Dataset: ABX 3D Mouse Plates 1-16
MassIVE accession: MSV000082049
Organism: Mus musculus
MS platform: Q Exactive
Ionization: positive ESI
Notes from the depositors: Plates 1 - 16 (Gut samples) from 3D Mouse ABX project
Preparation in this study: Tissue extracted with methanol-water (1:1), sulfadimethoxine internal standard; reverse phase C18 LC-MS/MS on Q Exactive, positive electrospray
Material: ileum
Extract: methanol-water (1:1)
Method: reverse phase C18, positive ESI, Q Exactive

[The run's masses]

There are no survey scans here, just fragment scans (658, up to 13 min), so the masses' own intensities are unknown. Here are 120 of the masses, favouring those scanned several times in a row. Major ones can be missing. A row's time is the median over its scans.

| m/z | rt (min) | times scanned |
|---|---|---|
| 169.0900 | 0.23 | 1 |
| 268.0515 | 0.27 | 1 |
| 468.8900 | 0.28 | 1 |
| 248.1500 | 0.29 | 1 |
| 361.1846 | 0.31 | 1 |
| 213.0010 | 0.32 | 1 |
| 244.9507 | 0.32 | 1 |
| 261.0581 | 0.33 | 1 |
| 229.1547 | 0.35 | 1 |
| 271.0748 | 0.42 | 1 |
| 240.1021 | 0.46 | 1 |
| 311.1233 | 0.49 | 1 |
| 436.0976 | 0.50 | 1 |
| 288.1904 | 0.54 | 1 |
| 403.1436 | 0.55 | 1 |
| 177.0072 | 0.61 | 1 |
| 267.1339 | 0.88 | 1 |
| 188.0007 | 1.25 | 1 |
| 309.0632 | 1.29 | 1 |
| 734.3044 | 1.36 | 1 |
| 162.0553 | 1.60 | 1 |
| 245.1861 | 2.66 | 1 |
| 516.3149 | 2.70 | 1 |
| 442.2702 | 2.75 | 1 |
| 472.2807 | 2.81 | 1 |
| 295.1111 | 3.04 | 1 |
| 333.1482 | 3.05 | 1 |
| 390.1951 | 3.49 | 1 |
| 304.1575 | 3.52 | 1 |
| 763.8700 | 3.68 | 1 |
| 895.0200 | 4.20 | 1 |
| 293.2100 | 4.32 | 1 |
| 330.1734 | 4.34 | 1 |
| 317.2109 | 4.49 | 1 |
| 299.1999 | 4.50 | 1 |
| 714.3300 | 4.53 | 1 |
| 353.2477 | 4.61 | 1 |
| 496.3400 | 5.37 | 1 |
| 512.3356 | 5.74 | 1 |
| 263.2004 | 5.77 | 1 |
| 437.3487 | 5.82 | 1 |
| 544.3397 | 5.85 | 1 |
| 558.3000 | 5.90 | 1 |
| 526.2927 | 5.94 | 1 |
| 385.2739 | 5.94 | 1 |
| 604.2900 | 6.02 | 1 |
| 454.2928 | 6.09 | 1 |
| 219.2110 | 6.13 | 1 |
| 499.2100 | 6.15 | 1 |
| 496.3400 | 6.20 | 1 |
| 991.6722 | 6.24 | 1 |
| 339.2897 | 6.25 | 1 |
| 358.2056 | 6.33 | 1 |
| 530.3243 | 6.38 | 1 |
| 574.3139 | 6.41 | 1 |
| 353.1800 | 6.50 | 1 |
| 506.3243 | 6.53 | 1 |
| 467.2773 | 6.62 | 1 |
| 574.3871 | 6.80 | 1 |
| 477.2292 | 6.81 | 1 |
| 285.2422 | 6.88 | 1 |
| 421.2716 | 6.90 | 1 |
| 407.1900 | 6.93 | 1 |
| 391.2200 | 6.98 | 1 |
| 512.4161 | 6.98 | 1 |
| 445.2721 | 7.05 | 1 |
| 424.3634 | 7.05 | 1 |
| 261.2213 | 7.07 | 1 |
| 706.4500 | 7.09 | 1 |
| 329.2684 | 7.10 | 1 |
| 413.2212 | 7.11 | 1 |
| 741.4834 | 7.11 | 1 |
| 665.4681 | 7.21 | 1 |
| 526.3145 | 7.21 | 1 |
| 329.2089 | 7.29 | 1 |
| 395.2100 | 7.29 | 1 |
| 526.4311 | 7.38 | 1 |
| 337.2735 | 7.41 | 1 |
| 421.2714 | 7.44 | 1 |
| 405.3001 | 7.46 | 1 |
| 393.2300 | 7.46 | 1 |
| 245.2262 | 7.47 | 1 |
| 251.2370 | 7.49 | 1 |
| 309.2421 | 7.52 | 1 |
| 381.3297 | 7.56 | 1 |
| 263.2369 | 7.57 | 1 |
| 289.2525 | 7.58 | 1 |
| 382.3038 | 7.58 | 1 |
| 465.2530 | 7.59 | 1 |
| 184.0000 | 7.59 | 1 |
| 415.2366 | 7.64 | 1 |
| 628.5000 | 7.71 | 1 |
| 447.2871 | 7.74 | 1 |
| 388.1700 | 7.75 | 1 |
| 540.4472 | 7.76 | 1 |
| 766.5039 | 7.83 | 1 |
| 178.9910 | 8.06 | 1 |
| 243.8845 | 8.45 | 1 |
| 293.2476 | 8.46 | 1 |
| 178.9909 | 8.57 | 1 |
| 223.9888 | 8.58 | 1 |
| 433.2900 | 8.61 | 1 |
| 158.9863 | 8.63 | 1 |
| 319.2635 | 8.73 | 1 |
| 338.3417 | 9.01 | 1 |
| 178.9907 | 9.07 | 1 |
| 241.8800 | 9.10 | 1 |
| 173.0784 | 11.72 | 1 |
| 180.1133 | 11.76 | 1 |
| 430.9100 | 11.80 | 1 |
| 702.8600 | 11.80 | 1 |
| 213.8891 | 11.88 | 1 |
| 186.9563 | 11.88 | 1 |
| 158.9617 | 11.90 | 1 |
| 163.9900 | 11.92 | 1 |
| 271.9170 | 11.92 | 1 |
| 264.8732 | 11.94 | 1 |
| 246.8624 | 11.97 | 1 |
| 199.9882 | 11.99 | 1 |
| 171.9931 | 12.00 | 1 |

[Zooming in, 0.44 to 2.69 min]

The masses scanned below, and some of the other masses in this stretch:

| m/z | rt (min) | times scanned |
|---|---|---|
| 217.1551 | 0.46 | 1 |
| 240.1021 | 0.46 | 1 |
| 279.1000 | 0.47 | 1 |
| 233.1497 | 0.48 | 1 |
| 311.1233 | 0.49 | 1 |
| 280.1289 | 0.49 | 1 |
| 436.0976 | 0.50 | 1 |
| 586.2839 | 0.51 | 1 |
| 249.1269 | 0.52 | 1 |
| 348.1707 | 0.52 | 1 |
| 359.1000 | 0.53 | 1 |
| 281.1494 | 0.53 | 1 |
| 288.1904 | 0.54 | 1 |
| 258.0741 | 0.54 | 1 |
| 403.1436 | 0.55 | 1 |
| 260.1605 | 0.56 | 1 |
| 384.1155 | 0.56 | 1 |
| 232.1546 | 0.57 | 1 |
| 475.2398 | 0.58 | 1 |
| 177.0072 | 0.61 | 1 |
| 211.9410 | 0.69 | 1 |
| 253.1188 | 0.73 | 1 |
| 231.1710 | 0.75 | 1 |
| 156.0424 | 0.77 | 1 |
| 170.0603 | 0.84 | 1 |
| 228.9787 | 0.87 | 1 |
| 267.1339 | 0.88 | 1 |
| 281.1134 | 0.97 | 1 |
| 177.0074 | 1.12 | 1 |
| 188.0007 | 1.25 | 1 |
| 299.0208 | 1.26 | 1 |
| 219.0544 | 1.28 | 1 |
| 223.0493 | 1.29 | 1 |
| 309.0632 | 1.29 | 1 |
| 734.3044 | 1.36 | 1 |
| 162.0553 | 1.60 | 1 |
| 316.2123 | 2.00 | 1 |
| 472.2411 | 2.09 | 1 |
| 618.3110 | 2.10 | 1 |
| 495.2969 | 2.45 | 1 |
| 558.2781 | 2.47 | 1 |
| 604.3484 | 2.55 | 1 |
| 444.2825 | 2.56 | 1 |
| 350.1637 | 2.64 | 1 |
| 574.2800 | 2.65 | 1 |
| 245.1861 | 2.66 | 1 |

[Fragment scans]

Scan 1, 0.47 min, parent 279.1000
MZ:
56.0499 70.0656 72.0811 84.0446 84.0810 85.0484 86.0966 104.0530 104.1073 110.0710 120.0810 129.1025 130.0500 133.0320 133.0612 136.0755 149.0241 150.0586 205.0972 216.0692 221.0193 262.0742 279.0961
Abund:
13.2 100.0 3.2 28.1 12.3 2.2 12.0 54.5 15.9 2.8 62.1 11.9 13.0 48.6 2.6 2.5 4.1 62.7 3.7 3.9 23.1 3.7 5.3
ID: Tentatively gamma-Glutamylmethionine, CSCCC(NC(=O)CCC(N)C(=O)O)C(=O)O or a related isomer (C10H18N2O5S, [M+H]+). (p = 0.66). Likely class: Carboxylic acids and derivatives.
Ranked candidates for C10H18N2O5S [M+H]+: gamma-Glutamylmethionine, CSCCC(NC(=O)CCC(N)C(=O)O)C(=O)O, p=0.14; other, p=0.86
Annotated peaks: 56.0499: C3H6N+; 70.0656: C4H8N+; 84.0446: C4H6NO+; 84.0810: C5H10N+; 86.0966: C5H12N+; 104.0530: C4H10NS+; 104.1073: C5H14NO+; 120.0810: C8H10N+; 129.1025: C6H13N2O+; 130.0500: C5H8NO3+; 133.0320: C5H9O2S+; 149.0241: C8H5O3+; 150.0586: C5H12NO2S+

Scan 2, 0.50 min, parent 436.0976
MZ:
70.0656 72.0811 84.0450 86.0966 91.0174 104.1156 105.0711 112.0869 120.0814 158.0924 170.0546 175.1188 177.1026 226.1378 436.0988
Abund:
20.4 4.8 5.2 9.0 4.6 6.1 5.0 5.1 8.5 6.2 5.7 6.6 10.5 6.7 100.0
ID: Best ion formula, uncertain: C16H19N3NaO10+. This ion alone may not settle the call. (p = 0.51).
Annotated peaks: 70.0656: C4H8N+; 72.0811: C4H10N+; 84.0450: C4H6NO+; 86.0966: C5H12N+; 112.0869: C5H10N3+; 120.0814: C8H10N+; 158.0924: C6H12N3O2+; 170.0546: C4H9N3NaO3+; 177.1026: C10H13N2O+; 436.0988: precursor

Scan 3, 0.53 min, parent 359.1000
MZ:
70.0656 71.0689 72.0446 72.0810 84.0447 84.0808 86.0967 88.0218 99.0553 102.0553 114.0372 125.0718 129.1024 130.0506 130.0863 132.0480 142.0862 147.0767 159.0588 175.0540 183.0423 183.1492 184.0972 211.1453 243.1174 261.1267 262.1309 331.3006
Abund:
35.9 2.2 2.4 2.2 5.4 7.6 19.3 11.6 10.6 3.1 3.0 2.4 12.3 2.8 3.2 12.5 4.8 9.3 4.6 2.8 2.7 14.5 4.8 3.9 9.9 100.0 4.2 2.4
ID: Low-mass fragments fit 147.0767 C5H11N2O3+, 129.1024 C6H13N2O+, 99.0553 C4H7N2O+, 86.0967 C5H12N+, 84.0808 C5H10N+, 84.0447 C4H6NO+, 70.0656 C4H8N+.

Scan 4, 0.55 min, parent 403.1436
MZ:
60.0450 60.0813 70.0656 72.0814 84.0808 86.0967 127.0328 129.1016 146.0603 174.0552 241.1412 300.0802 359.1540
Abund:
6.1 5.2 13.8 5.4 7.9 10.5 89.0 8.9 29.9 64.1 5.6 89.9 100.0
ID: Neutral losses: CO2 to 359.1540. Ranked ion formulas (unconfirmed): C19H23N4O4S+, score 0.83. If right, neutral C19H22N4O4S, [M+H]+. Under C19H23N4O4S+: assigned product ions: 359.1540 C18H23N4O2S+, 300.0802 C15H14N3O2S+, 174.0552 C10H8NO2+, 146.0603 C9H8NO+, 129.1016 C6H13N2O+, 127.0328 C5H7N2S+, 86.0967 C5H12N+, 84.0808 C5H10N+, 72.0814 C4H10N+, 70.0656 C4H8N+, 60.0813 C3H10N+, 60.0450 C2H6NO+.

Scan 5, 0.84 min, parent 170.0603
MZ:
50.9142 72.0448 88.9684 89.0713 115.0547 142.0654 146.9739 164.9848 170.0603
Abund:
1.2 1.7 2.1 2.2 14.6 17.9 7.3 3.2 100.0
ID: The ion is C11H8NO+. (p = 0.98).
Ranked candidates for C11H9NO2 [M+H-H2O]+: Indoleacrylic acid, O=C(O)C=Cc1c[nH]c2ccccc12, p=0.38; 3-amino-2-naphthoic acid, Nc1cc2ccccc2cc1C(=O)O, p=0.06; other, p=0.56
Annotated peaks: 115.0547: C9H7+; 142.0654: C10H8N+; 170.0603: precursor

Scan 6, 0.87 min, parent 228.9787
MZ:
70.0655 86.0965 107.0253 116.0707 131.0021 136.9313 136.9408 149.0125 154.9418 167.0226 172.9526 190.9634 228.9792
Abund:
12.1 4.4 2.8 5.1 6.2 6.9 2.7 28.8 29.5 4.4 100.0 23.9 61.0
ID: Neutral losses: HPO3 to 149.0125.

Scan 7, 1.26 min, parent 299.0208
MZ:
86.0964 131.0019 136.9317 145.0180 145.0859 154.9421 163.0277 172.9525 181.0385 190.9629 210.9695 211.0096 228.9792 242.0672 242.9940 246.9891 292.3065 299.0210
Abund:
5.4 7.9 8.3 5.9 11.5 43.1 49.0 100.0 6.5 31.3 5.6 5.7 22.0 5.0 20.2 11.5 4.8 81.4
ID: Low-mass fragments fit 86.0964 C5H12N+.

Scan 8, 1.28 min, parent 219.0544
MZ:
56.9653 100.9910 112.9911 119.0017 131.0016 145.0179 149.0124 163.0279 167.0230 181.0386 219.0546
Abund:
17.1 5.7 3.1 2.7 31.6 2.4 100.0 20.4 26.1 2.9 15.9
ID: Likely calcium adduct ion: CaC7H15O5+. (p = 0.93)

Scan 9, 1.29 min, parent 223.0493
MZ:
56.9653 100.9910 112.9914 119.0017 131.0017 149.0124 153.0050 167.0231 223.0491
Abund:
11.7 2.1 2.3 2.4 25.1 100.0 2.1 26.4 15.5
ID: Likely calcium adduct ion: CaC6H15O6+. (p = 0.86)

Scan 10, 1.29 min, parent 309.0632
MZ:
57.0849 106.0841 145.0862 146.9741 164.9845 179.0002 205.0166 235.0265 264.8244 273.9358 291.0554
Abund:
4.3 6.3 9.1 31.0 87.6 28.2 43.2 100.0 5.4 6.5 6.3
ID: Low-mass fragments fit 145.0862 C7H13O3+. Ranked ion formulas (unconfirmed): C13H14N2O5P+, score 0.87; C14H14ClN2O4+, score 0.08. If right, neutral C13H13N2O5P, [M+H]+.

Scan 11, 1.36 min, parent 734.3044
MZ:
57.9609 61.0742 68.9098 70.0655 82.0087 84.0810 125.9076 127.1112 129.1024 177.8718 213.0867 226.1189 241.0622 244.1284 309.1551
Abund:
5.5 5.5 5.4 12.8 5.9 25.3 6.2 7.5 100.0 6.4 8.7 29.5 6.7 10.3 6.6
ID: The ion is C29H48N7O13S+. (p = 0.95). Likely class: Polypeptides.
Annotated peaks: 70.0655: C4H8N+; 84.0810: C5H10N+; 127.1112: C8H15O+; 129.1024: C6H13N2O+; 213.0867: C9H13N2O4+; 226.1189: C10H16N3O3+

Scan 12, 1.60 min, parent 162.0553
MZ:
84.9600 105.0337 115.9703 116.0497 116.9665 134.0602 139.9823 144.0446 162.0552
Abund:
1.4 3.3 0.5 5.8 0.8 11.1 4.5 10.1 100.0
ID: Likely formula C9H7NO2 ([M+H]+, ion C9H8NO2+). (p = 0.86).
Annotated peaks: 105.0337: C7H5O+; 116.0497: C8H6N+; 134.0602: C8H8NO+; 144.0446: C9H6NO+; 162.0552: precursor

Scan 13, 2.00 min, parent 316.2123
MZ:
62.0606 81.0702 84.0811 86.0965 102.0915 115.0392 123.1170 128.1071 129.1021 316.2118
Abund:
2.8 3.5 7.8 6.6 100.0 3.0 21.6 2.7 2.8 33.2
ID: Likely formula C16H29NO5 ([M+H]+, ion C16H30NO5+). (p = 0.97). Likely class: Fatty Acyls.
Ranked candidates for C16H29NO5 [M+H]+: COC(=O)CCC(=O)OCCN1C(C)(C)CC(O)CC1(C)C, p=0.10; CC1(C)CC(OC(=O)CCCC(=O)O)CC(C)(C)N1CCO (in silico), p=0.04; COC(=O)CCC(=O)OC1CC(C)(C)N(CCO)C(C)(C)C1 (in silico), p=0.04; other, p=0.82
Annotated peaks: 84.0811: C5H10N+; 86.0965: C5H12N+; 102.0915: C5H12NO+; 123.1170: C9H15+; 316.2118: precursor

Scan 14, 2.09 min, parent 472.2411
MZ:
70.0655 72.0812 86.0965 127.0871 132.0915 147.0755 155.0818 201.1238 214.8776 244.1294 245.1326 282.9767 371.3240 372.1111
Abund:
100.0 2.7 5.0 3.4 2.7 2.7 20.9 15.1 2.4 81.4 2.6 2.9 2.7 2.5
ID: The ion is C20H34N5O8+. (p = 0.95). Likely class: Polypeptides.
Annotated peaks: 70.0655: C4H8N+; 86.0965: C5H12N+; 155.0818: C7H11N2O2+; 201.1238: C9H17N2O3+; 244.1294: C10H18N3O4+

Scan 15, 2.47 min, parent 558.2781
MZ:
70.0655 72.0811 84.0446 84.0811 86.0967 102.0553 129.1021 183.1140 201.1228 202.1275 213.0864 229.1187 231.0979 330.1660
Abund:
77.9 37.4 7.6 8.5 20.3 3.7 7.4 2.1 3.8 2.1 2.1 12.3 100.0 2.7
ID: The ion is C24H40N5O10+. (p = 0.99).
Annotated peaks: 70.0655: C4H8N+; 72.0811: C4H10N+; 84.0446: C4H6NO+; 84.0811: C5H10N+; 86.0967: C5H12N+; 129.1021: C6H13N2O+; 229.1187: C10H17N2O4+; 231.0979: C9H15N2O5+

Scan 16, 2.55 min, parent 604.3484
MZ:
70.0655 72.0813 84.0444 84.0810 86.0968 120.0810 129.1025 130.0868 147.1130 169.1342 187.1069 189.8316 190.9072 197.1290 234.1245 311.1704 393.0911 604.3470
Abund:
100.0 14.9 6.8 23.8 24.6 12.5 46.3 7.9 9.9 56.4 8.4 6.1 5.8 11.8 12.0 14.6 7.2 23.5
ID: Likely formula C29H45N7O7 ([M+H]+, ion C29H46N7O7+). (p = 0.91). Likely class: Polypeptides.
Ranked candidates for C29H45N7O7 [M+H]+: CC(C)C(NC(=O)C1CCCN1)C(=O)NC(CC(N)=O)C(=O)NC(Cc1ccccc1)C(=O)NC(CCCCN)C(=O)O (in silico), p=0.19; other, p=0.81
Annotated peaks: 70.0655: C4H8N+; 72.0813: C4H10N+; 84.0444: C4H6NO+; 84.0810: C5H10N+; 86.0968: C5H12N+; 120.0810: C8H10N+; 129.1025: C6H13N2O+; 130.0868: C6H12NO2+; 147.1130: C6H15N2O2+; 169.1342: C9H17N2O+; 197.1290: C10H17N2O2+; 234.1245: C12H16N3O2+; 604.3470: precursor

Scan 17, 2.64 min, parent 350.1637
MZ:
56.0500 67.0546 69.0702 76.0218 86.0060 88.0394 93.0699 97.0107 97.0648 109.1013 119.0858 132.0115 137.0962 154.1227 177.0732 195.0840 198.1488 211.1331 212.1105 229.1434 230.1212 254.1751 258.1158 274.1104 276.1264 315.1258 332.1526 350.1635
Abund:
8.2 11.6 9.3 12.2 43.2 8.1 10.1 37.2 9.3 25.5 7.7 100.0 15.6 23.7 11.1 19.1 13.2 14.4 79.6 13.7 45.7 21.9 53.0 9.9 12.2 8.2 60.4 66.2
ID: Likely formula C15H27NO6S ([M+H]+, ion C15H28NO6S+). (p = 0.90).
Ranked candidates for C15H27NO6S [M+H]+: O=C(CCCCCCCC1NC(C(=O)O)CS1)OCC(O)CO (in silico), p=0.21; other, p=0.79
Annotated peaks: 56.0500: C3H6N+; 67.0546: C5H7+; 69.0702: C5H9+; 76.0218: C2H6NS+; 86.0060: C3H4NS+; 88.0394: C3H6NO2+; 93.0699: C7H9+; 97.0107: C5H5S+; 97.0648: C6H9O+; 109.1013: C8H13+; 119.0858: C9H11+; 132.0115: C4H6NO2S+; 137.0962: C9H13O+; 154.1227: C9H16NO+; 177.0732: C11H13S+; 198.1488: C11H20NO2+; 211.1331: C12H19O3+; 212.1105: C11H18NOS+; 229.1434: C12H21O4+; 230.1212: C11H20NO2S+; 254.1751: C14H24NO3+; 258.1158: C12H20NO3S+; 274.1104: C12H20NO4S+; 276.1264: C12H22NO4S+; 315.1258: C15H23O5S+; 332.1526: C15H26NO5S+; 350.1635: precursor

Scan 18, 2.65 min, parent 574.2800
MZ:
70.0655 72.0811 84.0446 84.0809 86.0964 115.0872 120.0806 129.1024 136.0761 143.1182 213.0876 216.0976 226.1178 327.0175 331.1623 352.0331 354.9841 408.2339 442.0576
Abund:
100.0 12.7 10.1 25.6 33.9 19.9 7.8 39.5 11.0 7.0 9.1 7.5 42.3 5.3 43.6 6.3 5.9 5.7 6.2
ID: Likely formula C23H39N7O10 ([M+H]+, ion C23H40N7O10+). (p = 0.81). Likely class: Polypeptides.
Annotated peaks: 70.0655: C4H8N+; 72.0811: C4H10N+; 84.0446: C4H6NO+; 84.0809: C5H10N+; 86.0964: C5H12N+; 115.0872: C5H11N2O+; 120.0806: C8H10N+; 129.1024: C6H13N2O+; 136.0761: C8H10NO+; 143.1182: C7H15N2O+; 213.0876: C9H13N2O4+; 216.0976: C8H14N3O4+; 226.1178: C8H14N6O2+•; 331.1623: C13H23N4O6+; 408.2339: C17H34N3O8+

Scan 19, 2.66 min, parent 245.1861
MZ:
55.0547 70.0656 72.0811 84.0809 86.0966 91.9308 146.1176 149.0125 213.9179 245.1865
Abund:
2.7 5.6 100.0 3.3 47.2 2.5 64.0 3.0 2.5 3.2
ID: Likely formula C12H24N2O3 ([M+H]+, ion C12H25N2O3+). (p = 0.99). Likely class: Carboxylic acids and derivatives.
Annotated peaks: 70.0656: C4H8N+; 72.0811: C4H10N+; 86.0966: C5H12N+; 146.1176: C7H16NO2+; 245.1865: precursor

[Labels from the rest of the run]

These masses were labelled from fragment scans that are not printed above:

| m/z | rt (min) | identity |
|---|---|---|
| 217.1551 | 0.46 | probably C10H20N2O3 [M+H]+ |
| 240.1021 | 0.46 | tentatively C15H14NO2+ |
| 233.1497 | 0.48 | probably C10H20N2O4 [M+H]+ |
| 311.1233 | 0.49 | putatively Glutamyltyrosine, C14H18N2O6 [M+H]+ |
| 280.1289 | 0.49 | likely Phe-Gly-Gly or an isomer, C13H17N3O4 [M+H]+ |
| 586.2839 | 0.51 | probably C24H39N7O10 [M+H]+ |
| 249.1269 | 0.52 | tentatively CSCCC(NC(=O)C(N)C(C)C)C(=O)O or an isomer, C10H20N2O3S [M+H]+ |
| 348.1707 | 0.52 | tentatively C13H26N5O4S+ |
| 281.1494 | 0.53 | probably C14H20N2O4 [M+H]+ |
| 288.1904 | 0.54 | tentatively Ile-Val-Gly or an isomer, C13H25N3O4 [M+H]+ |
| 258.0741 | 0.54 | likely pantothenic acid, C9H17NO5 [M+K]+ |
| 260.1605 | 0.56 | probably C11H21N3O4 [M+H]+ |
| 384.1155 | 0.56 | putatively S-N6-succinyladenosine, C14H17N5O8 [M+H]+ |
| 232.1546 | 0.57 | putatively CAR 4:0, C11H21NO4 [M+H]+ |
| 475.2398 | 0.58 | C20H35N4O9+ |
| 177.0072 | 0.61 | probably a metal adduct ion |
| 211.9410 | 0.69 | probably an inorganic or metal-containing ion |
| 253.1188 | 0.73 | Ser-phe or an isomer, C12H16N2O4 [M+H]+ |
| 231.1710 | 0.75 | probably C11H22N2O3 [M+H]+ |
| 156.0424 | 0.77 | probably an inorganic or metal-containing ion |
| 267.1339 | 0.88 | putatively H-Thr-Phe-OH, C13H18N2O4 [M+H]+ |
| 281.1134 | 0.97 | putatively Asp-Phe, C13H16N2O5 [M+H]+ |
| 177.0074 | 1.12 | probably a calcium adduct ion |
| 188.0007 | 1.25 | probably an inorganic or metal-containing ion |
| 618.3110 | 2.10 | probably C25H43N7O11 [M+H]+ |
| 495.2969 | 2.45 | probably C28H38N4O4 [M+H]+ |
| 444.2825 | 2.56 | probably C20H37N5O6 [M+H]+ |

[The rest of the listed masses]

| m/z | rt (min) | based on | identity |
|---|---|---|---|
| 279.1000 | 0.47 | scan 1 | tentatively gamma-Glutamylmethionine or an isomer, C10H18N2O5S [M+H]+ |
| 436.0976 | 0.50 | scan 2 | tentatively C16H19N3NaO10+ |
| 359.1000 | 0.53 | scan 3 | no label |
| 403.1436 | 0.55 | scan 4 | no label |
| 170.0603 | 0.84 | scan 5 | C11H8NO+ |
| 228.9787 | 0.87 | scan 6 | no label |
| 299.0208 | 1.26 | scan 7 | no label |
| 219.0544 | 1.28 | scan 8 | probably a calcium adduct ion |
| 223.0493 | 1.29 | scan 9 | probably a calcium adduct ion |
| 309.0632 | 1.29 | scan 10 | no label |
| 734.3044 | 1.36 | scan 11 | C29H48N7O13S+ |
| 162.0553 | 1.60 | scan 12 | probably C9H7NO2 [M+H]+ |
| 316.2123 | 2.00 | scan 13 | probably C16H29NO5 [M+H]+ |
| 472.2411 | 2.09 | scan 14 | C20H34N5O8+ |
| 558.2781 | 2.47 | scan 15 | C24H40N5O10+ |
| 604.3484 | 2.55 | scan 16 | probably C29H45N7O7 [M+H]+ |
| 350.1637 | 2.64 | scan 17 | probably C15H27NO6S [M+H]+ |
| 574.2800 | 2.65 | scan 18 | probably C23H39N7O10 [M+H]+ |
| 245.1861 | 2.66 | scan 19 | probably C12H24N2O3 [M+H]+ |